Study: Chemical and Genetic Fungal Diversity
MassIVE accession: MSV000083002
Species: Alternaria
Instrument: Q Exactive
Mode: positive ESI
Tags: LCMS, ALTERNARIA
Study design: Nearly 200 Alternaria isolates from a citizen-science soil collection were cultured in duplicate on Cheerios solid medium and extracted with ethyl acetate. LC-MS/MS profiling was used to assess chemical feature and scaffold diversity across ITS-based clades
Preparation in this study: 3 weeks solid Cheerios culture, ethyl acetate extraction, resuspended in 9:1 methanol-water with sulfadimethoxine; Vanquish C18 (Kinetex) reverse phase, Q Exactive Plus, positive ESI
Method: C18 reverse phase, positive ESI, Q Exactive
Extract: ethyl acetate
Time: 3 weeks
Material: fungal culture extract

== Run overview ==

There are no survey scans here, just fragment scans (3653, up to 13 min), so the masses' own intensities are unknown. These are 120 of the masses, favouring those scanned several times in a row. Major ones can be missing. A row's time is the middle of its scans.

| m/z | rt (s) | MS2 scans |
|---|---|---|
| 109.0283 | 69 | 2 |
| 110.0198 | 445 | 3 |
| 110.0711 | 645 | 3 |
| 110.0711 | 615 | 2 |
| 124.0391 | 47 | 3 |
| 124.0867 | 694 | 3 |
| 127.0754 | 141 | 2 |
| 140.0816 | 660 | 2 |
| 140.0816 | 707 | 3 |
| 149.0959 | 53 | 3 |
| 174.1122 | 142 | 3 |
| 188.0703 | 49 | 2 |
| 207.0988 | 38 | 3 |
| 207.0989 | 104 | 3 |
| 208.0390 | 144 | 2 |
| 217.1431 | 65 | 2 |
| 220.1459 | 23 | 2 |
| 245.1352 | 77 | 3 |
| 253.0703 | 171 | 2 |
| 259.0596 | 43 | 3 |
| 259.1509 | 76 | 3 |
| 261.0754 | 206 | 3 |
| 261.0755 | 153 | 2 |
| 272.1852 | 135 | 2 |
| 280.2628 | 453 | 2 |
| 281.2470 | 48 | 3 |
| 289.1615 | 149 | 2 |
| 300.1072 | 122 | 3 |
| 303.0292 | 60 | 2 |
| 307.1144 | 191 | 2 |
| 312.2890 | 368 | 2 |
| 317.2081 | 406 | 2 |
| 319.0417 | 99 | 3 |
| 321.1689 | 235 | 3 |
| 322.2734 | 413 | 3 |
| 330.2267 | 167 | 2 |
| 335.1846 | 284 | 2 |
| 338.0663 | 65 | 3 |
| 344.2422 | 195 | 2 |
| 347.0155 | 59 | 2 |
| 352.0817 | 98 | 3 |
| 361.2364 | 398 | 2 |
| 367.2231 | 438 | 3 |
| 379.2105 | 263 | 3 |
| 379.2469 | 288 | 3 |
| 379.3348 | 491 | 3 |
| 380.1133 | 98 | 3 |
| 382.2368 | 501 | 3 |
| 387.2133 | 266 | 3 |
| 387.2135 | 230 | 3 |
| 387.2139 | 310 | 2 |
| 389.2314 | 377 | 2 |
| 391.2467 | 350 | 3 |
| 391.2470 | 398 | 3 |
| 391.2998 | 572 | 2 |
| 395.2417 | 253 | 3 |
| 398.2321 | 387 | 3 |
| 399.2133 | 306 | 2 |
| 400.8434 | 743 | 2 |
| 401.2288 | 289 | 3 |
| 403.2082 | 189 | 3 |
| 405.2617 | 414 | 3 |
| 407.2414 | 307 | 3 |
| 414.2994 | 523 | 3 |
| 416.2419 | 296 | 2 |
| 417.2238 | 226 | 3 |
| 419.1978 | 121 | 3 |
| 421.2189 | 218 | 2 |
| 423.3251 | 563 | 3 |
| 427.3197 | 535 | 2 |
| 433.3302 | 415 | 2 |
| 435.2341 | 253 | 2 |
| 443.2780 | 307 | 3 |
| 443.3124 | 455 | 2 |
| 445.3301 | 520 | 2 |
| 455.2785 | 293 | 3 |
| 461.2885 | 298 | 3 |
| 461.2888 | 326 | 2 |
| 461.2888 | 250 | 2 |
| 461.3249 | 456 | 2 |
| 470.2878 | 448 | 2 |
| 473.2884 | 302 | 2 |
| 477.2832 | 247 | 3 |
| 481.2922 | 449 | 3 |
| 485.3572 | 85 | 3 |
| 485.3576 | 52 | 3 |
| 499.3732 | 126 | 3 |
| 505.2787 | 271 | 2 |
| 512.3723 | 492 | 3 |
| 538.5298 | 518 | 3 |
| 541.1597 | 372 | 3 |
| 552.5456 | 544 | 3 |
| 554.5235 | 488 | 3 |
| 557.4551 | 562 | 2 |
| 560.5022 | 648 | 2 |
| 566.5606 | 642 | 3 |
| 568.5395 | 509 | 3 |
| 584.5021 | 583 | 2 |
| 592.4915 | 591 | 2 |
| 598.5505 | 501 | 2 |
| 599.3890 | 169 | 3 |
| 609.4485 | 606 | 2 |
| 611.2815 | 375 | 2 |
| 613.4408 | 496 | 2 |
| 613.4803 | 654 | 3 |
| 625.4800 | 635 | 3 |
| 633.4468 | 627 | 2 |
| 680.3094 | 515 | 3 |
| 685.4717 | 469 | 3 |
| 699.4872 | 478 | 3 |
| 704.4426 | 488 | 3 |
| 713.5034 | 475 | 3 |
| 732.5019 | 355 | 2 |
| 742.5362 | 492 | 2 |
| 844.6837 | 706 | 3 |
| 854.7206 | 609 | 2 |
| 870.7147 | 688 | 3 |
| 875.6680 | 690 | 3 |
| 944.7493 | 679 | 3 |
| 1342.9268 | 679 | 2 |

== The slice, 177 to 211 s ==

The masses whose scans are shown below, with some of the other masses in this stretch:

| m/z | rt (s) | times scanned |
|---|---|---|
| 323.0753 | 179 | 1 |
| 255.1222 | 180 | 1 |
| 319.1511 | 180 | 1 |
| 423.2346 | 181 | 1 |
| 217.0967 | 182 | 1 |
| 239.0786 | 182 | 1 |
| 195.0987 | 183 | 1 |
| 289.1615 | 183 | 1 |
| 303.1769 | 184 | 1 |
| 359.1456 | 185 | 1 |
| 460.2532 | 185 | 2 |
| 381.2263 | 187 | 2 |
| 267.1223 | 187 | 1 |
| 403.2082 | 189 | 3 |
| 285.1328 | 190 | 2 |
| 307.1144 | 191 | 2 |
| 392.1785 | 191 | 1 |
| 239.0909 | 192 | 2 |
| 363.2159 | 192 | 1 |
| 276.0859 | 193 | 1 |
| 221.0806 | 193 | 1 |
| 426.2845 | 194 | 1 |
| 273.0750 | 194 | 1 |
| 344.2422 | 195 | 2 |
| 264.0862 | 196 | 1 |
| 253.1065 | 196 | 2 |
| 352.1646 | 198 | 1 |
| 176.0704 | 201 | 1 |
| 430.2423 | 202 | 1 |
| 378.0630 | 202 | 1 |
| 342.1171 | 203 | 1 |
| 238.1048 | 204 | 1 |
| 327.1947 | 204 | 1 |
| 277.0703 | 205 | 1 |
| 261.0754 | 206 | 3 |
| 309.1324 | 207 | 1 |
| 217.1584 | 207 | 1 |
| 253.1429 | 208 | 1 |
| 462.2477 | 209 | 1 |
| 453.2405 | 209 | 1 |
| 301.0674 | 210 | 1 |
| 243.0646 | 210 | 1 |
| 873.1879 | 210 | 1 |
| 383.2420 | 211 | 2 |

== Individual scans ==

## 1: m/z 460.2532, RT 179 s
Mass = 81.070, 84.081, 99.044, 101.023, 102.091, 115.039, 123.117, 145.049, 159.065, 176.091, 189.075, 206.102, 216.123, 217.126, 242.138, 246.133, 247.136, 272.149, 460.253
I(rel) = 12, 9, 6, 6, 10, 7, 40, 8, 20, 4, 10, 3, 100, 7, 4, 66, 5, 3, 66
Likely formula C22H37NO9 ([M+H]+, ion C22H38NO9+). (p = 0.85).
Annotated peaks: 460.253: C22H38NO9+ precursor; 246.133: C11H20NO5+; 216.123: C10H18NO4+; 189.075: C8H13O5+; 176.091: C7H14NO4+; 159.065: C7H11O4+; 145.049: C6H9O4+; 123.117: C9H15+; 115.039: C5H7O3+; 102.091: C5H12NO+; 101.023: C4H5O3+; 99.044: C5H7O2+; 84.081: C5H10N+; 81.070: C6H9+
Candidates for C22H37NO9 [M+H]+, with the chance of each: COC(=O)CCC(=O)OC1CC(C)(C)N(CCOC(=O)CCC(=O)OCCO)C(C)(C)C1 (in silico), p=0.20; something else, p=0.80

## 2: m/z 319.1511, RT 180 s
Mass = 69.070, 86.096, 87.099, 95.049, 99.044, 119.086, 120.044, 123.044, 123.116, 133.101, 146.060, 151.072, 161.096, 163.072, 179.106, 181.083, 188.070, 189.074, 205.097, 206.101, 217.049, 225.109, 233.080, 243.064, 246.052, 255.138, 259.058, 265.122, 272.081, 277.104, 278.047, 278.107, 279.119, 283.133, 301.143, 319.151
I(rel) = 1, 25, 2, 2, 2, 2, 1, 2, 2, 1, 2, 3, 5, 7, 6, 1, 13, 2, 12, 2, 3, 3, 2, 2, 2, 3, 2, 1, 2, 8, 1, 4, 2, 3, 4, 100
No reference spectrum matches. No confident formula. Losses from the precursor: C3H6 to 277.104. Fragments with one fitting formula: 133.101 C10H13+, 123.116 C9H15+, 123.044 C7H7O2+, 119.086 C9H11+, 99.044 C5H7O2+, 95.049 C6H7O+, 86.096 C5H12N+, 69.070 C5H9+. Commonly read as 86.096 (leucine or isoleucine immonium), though other structures fit.

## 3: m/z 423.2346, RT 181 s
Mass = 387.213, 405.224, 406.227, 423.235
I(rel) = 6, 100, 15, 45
Likely formula C21H36O7 ([M+Na]+, ion C21H36NaO7+). (p = 0.99).
Annotated peaks: 423.235: C21H36NaO7+ precursor; 405.224: C21H34NaO6+ (loss of H2O)

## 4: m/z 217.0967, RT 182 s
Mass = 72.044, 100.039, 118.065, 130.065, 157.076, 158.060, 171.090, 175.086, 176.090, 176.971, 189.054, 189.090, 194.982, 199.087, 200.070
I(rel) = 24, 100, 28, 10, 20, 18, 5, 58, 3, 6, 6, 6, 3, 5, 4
[M+H]+ of C12H12N2O2, probably N-Acetyl-beta-oxotryptamine, CC(=O)NCC(=O)c1c[nH]c2ccccc12. (p = 0.70). Likely class: Indoles and derivatives.
Annotated peaks: 199.087: C12H11N2O+ (loss of H2O); 175.086: C10H11N2O+ (loss of C2H2O); 158.060: C10H8NO+ (*CC(=O)c1c[nH]c2ccccc12); 157.076: C10H9N2+ (loss of C2H4O2); 130.065: C9H8N+ indolylmethyl (quinolinium); 118.065: C8H8N+ (*c1c[nH]c2ccccc12); 100.039: C4H6NO2+ (*C(=O)CNC(C)=O); 72.044: C3H6NO+
Candidates for C12H12N2O2 [M+H]+, with the chance of each: N-Acetyl-beta-oxotryptamine, CC(=O)NCC(=O)c1c[nH]c2ccccc12, p=0.70; N-[(1S)-1-(1H-indol-3-yl)-2-oxoethyl]acetamide, CC(=O)NC(C=O)c1c[nH]c2ccccc12, p=0.04; something else, p=0.26

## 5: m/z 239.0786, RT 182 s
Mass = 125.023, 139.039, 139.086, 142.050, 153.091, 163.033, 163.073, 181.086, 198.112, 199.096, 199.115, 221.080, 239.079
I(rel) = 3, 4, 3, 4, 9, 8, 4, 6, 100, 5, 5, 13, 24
Appears at about the same time as scan 4, and together they fit one molecule, C12H12N2O2, as [M+H]+ there and [M+Na]+ here. That would make the ion C12H12N2NaO2+.

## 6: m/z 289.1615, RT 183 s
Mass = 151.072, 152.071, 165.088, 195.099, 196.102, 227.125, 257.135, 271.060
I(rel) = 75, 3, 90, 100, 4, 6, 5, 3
[M+H]+ of C10H20N6O4; best candidate, uncertain: COCN(CO)c1nc(N)nc(N(COC)COC)n1. (p = 0.50). Likely class: Organooxygen compounds.
Annotated peaks: 257.135: C9H17N6O3+ (loss of CH4O); 227.125: C8H15N6O2+ (loss of C2H6O2); 195.099: C7H11N6O+
Candidates for C10H20N6O4 [M+H]+, with the chance of each: COCN(CO)c1nc(N)nc(N(COC)COC)n1, p=0.50; COCNc1nc(NCOC)nc(N(CO)COC)n1, p=0.13; something else, p=0.37

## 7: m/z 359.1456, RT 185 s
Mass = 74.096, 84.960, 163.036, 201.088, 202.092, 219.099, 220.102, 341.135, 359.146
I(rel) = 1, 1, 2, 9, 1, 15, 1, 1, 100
Likely formula C18H24O6 ([M+Na]+, ion C18H24NaO6+). (p = 0.97).
Annotated peaks: 359.146: C18H24NaO6+ precursor; 341.135: C18H22NaO5+ (loss of H2O); 219.099: C11H16NaO3+; 201.088: C11H14NaO2+; 163.036: C7H8NaO3+

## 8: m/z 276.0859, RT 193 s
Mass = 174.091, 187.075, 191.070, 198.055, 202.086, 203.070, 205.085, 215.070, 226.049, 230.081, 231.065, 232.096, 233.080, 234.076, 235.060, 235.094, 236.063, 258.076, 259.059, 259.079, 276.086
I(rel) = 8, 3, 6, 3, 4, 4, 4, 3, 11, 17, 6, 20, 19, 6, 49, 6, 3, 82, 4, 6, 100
Composition C14H14NO5+; not identified further. (p = 0.99).
Annotated peaks: 276.086: C14H14NO5+ precursor; 259.059: C14H11O5+ (loss of NH3); 258.076: C14H12NO4+ (loss of H2O); 235.060: C12H11O5+ (loss of C2H3N); 234.076: C12H12NO4+ (loss of C2H2O); 233.080: C13H13O4+ (loss of HNCO); 232.096: C13H14NO3+ (loss of CO2); 231.065: C13H11O4+ (loss of CH3NO); 230.081: C13H12NO3+ (loss of CH2O2); 226.049: C13H8NO3+; 205.085: C12H13O3+ (loss of C2HNO2); 203.070: C12H11O3+ (loss of C2H3NO2); 202.086: C12H12NO2+ (loss of C2H2O3); 198.055: C12H8NO2+ (loss of C2H6O3); 191.070: C11H11O3+ (loss of C3H3NO2); 174.091: C11H12NO+

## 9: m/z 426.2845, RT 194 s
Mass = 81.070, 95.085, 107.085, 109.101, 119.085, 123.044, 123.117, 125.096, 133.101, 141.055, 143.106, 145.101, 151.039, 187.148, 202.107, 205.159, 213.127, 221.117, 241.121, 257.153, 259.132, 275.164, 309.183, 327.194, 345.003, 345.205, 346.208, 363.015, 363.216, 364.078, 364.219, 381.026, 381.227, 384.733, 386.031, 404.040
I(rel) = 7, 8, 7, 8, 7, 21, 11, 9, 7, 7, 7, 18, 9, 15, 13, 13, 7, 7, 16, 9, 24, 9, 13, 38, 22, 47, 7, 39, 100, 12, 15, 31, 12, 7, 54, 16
Likely formula C23H36O6 ([M+NH4]+, ion C23H40NO6+). (p = 0.95).
Annotated peaks: 381.227: C21H33O6+ (loss of C2H7N); 363.216: C21H31O5+; 345.205: C21H29O4+; 327.194: C21H27O3+; 309.183: C21H25O2+; 221.117: C13H17O3+; 213.127: C15H17O+; 205.159: C14H21O+; 202.107: C9H16NO4+; 187.148: C14H19+; 151.039: C8H7O3+; 145.101: C11H13+; 143.106: C8H15O2+; 141.055: C7H9O3+; 133.101: C10H13+; 125.096: C8H13O+; 123.117: C9H15+; 123.044: C7H7O2+; 119.085: C9H11+; 109.101: C8H13+; 107.085: C8H11+; 95.085: C7H11+; 81.070: C6H9+

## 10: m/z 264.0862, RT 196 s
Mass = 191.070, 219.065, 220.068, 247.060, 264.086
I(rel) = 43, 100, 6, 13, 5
Ion formula probably C13H14NO5+. (p = 0.76).
Annotated peaks: 264.086: C13H14NO5+ precursor; 247.060: C13H11O5+ (loss of NH3); 219.065: C12H11O4+ (loss of CH3NO); 191.070: C11H11O3+ (loss of C2H3NO2)

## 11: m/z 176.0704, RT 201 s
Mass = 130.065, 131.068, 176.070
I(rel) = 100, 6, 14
Likely formula C10H9NO2 ([M+H]+, ion C10H10NO2+). (p = 0.98).
Annotated peaks: 176.070: C10H10NO2+ precursor; 130.065: C9H8N+ (loss of CH2O2)
Candidates for C10H9NO2 [M+H]+, with the chance of each: Indole-3-acetic acid, O=C(O)Cc1c[nH]c2ccccc12, p=0.36; something else, p=0.64

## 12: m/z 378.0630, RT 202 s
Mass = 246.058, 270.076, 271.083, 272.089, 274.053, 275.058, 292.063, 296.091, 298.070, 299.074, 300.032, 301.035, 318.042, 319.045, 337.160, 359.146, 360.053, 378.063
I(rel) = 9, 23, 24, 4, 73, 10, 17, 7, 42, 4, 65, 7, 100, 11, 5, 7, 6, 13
Ion formula probably C17H16NO7S+. (p = 0.56).
Annotated peaks: 378.063: C17H16NO7S+ precursor; 360.053: C17H14NO6S+ (loss of H2O); 318.042: C15H12NO5S+ (loss of C2H4O2); 300.032: C15H10NO4S+ (loss of C2H6O3); 298.070: C16H12NO5+ (loss of CH4O2S); 296.091: C17H14NO4+ (loss of H2O3S); 292.063: C14H14NO4S+ (loss of C3H2O3); 274.053: C14H12NO3S+; 271.083: C15H13NO4+•; 270.076: C15H12NO4+; 246.058: C13H12NO2S+

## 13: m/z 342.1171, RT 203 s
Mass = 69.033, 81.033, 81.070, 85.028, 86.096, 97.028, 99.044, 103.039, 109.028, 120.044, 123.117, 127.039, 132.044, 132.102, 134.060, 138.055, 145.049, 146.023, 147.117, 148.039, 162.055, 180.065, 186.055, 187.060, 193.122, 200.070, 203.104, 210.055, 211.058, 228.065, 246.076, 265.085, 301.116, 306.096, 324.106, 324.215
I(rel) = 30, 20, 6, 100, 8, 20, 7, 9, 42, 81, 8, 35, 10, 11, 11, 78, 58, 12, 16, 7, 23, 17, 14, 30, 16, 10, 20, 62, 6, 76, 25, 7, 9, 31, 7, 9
Composition C15H20NO8+; not identified further. (p = 1.00). Likely class: Benzene and substituted derivatives.
Annotated peaks: 306.096: C15H16NO6+ (loss of 2 H2O); 246.076: C13H12NO4+; 228.065: C13H10NO3+; 210.055: C13H8NO2+; 200.070: C12H10NO2+; 193.122: C12H17O2+; 187.060: C8H11O5+; 186.055: C11H8NO2+; 180.065: C9H10NO3+; 162.055: C9H8NO2+; 148.039: C8H6NO2+; 147.117: C11H15+; 145.049: C6H9O4+; 138.055: C7H8NO2+; 134.060: C8H8NO+; 132.102: C6H14NO2+; 132.044: C8H6NO+; 127.039: C6H7O3+; 123.117: C9H15+; 120.044: C7H6NO+; 109.028: C6H5O2+; 103.039: C4H7O3+; 99.044: C5H7O2+; 97.028: C5H5O2+; 86.096: C5H12N+; 85.028: C4H5O2+; 81.070: C6H9+; 81.033: C5H5O+; 69.033: C4H5O+

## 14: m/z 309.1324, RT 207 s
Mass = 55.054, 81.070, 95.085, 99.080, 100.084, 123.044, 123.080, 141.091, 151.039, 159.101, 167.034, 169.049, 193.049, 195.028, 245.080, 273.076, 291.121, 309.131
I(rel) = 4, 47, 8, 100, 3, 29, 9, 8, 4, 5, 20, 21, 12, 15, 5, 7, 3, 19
Composition C16H21O6+; not identified further. (p = 1.00).
Annotated peaks: 309.131: C16H21O6+ precursor; 245.080: C14H13O4+; 195.028: C9H7O5+; 193.049: C10H9O4+; 169.049: C8H9O4+; 167.034: C8H7O4+; 159.101: C8H15O3+; 151.039: C8H7O3+; 141.091: C8H13O2+; 123.080: C8H11O+; 123.044: C7H7O2+; 99.080: C6H11O+; 95.085: C7H11+; 81.070: C6H9+

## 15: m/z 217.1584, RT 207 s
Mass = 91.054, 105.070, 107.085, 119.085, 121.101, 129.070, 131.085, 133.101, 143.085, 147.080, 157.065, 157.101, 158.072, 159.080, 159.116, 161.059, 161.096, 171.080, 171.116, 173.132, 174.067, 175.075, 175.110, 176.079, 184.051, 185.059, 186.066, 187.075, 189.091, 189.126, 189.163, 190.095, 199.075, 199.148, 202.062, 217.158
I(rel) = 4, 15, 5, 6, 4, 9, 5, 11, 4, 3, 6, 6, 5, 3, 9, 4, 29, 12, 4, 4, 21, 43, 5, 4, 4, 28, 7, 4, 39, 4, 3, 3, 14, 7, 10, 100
Ion formula probably C15H21O+.

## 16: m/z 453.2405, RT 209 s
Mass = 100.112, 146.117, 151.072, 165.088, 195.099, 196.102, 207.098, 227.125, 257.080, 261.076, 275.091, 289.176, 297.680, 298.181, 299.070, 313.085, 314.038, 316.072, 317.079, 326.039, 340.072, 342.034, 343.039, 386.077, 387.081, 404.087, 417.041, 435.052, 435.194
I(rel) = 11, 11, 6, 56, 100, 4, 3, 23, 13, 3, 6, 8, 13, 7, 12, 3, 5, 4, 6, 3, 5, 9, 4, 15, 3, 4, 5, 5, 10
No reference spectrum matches. No confident formula. Fragments with one fitting formula: 146.117 C7H16NO2+, 100.112 C6H14N+.

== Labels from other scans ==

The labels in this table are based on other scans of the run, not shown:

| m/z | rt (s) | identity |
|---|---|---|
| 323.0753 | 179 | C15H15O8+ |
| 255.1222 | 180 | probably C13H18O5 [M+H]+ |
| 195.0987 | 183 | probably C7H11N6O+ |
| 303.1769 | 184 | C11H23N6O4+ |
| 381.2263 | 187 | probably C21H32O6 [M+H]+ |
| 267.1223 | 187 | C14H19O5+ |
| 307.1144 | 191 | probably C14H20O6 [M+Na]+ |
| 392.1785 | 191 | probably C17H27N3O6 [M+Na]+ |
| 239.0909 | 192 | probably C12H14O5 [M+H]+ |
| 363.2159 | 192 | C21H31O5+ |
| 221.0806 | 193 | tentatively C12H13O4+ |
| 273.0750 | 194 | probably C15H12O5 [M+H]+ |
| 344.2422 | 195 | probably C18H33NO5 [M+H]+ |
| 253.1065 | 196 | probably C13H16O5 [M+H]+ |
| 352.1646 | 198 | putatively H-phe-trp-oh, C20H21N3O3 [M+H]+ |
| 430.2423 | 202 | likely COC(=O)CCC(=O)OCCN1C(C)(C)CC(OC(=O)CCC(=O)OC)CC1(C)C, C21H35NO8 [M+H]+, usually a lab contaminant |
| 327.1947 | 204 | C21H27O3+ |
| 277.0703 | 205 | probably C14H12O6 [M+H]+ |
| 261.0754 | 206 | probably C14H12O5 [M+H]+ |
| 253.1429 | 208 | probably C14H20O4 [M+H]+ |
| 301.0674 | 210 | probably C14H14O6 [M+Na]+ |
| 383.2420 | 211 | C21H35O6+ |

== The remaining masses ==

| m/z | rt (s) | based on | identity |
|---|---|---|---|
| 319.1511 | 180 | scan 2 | not assigned |
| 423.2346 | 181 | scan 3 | probably C21H36O7 [M+Na]+ |
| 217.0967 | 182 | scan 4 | likely N-Acetyl-beta-oxotryptamine, C12H12N2O2 [M+H]+ |
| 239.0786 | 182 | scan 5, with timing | probably [M+Na]+ of the molecule that gives 217.0967 (likely N-Acetyl-beta-oxotryptamine) |
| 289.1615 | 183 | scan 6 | tentatively COCN(CO)c1nc(N)nc(N(COC)COC)n1, C10H20N6O4 [M+H]+, usually a lab contaminant |
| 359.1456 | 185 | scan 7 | probably C18H24O6 [M+Na]+ |
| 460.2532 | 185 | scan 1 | probably C22H37NO9 [M+H]+ |
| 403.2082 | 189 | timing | probably [M+Na]+ of the molecule that gives 381.2263 (C21H32O6) |
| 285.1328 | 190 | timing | probably [M+H]+ of the molecule that gives 307.1144 (C14H20O6) |
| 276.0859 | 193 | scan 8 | C14H14NO5+ |
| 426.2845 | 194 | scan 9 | probably C23H36O6 [M+NH4]+ |
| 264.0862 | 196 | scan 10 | tentatively C13H14NO5+ |
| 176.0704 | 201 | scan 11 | probably C10H9NO2 [M+H]+ |
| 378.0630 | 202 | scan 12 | tentatively C17H16NO7S+ |
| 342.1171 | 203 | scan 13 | C15H20NO8+ |
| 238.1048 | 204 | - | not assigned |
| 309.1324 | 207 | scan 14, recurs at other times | C16H21O6+ (perhaps background, or a peak's tail) |
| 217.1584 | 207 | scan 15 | tentatively C15H21O+ |
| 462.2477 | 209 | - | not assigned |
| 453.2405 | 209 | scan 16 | not assigned |
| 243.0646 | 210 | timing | probably [M+H-H2O]+ of the molecule that gives 261.0754 (C14H12O5) |
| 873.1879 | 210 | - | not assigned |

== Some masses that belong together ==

- At 182 s, 2 masses probably come from one molecule, likely N-Acetyl-beta-oxotryptamine (C12H12N2O2): 217.0967 [M+H]+ and 239.0786 [M+Na]+.
- At 187 s, 2 masses probably come from one molecule, C21H32O6: 381.2263 [M+H]+ and 403.2082 [M+Na]+.
- At 191 s, 2 masses probably come from one molecule, C14H20O6: 307.1144 [M+Na]+ and 285.1328 [M+H]+.
- At 206 s, 2 masses probably come from one molecule, C14H12O5: 261.0754 [M+H]+ and 243.0646 [M+H-H2O]+.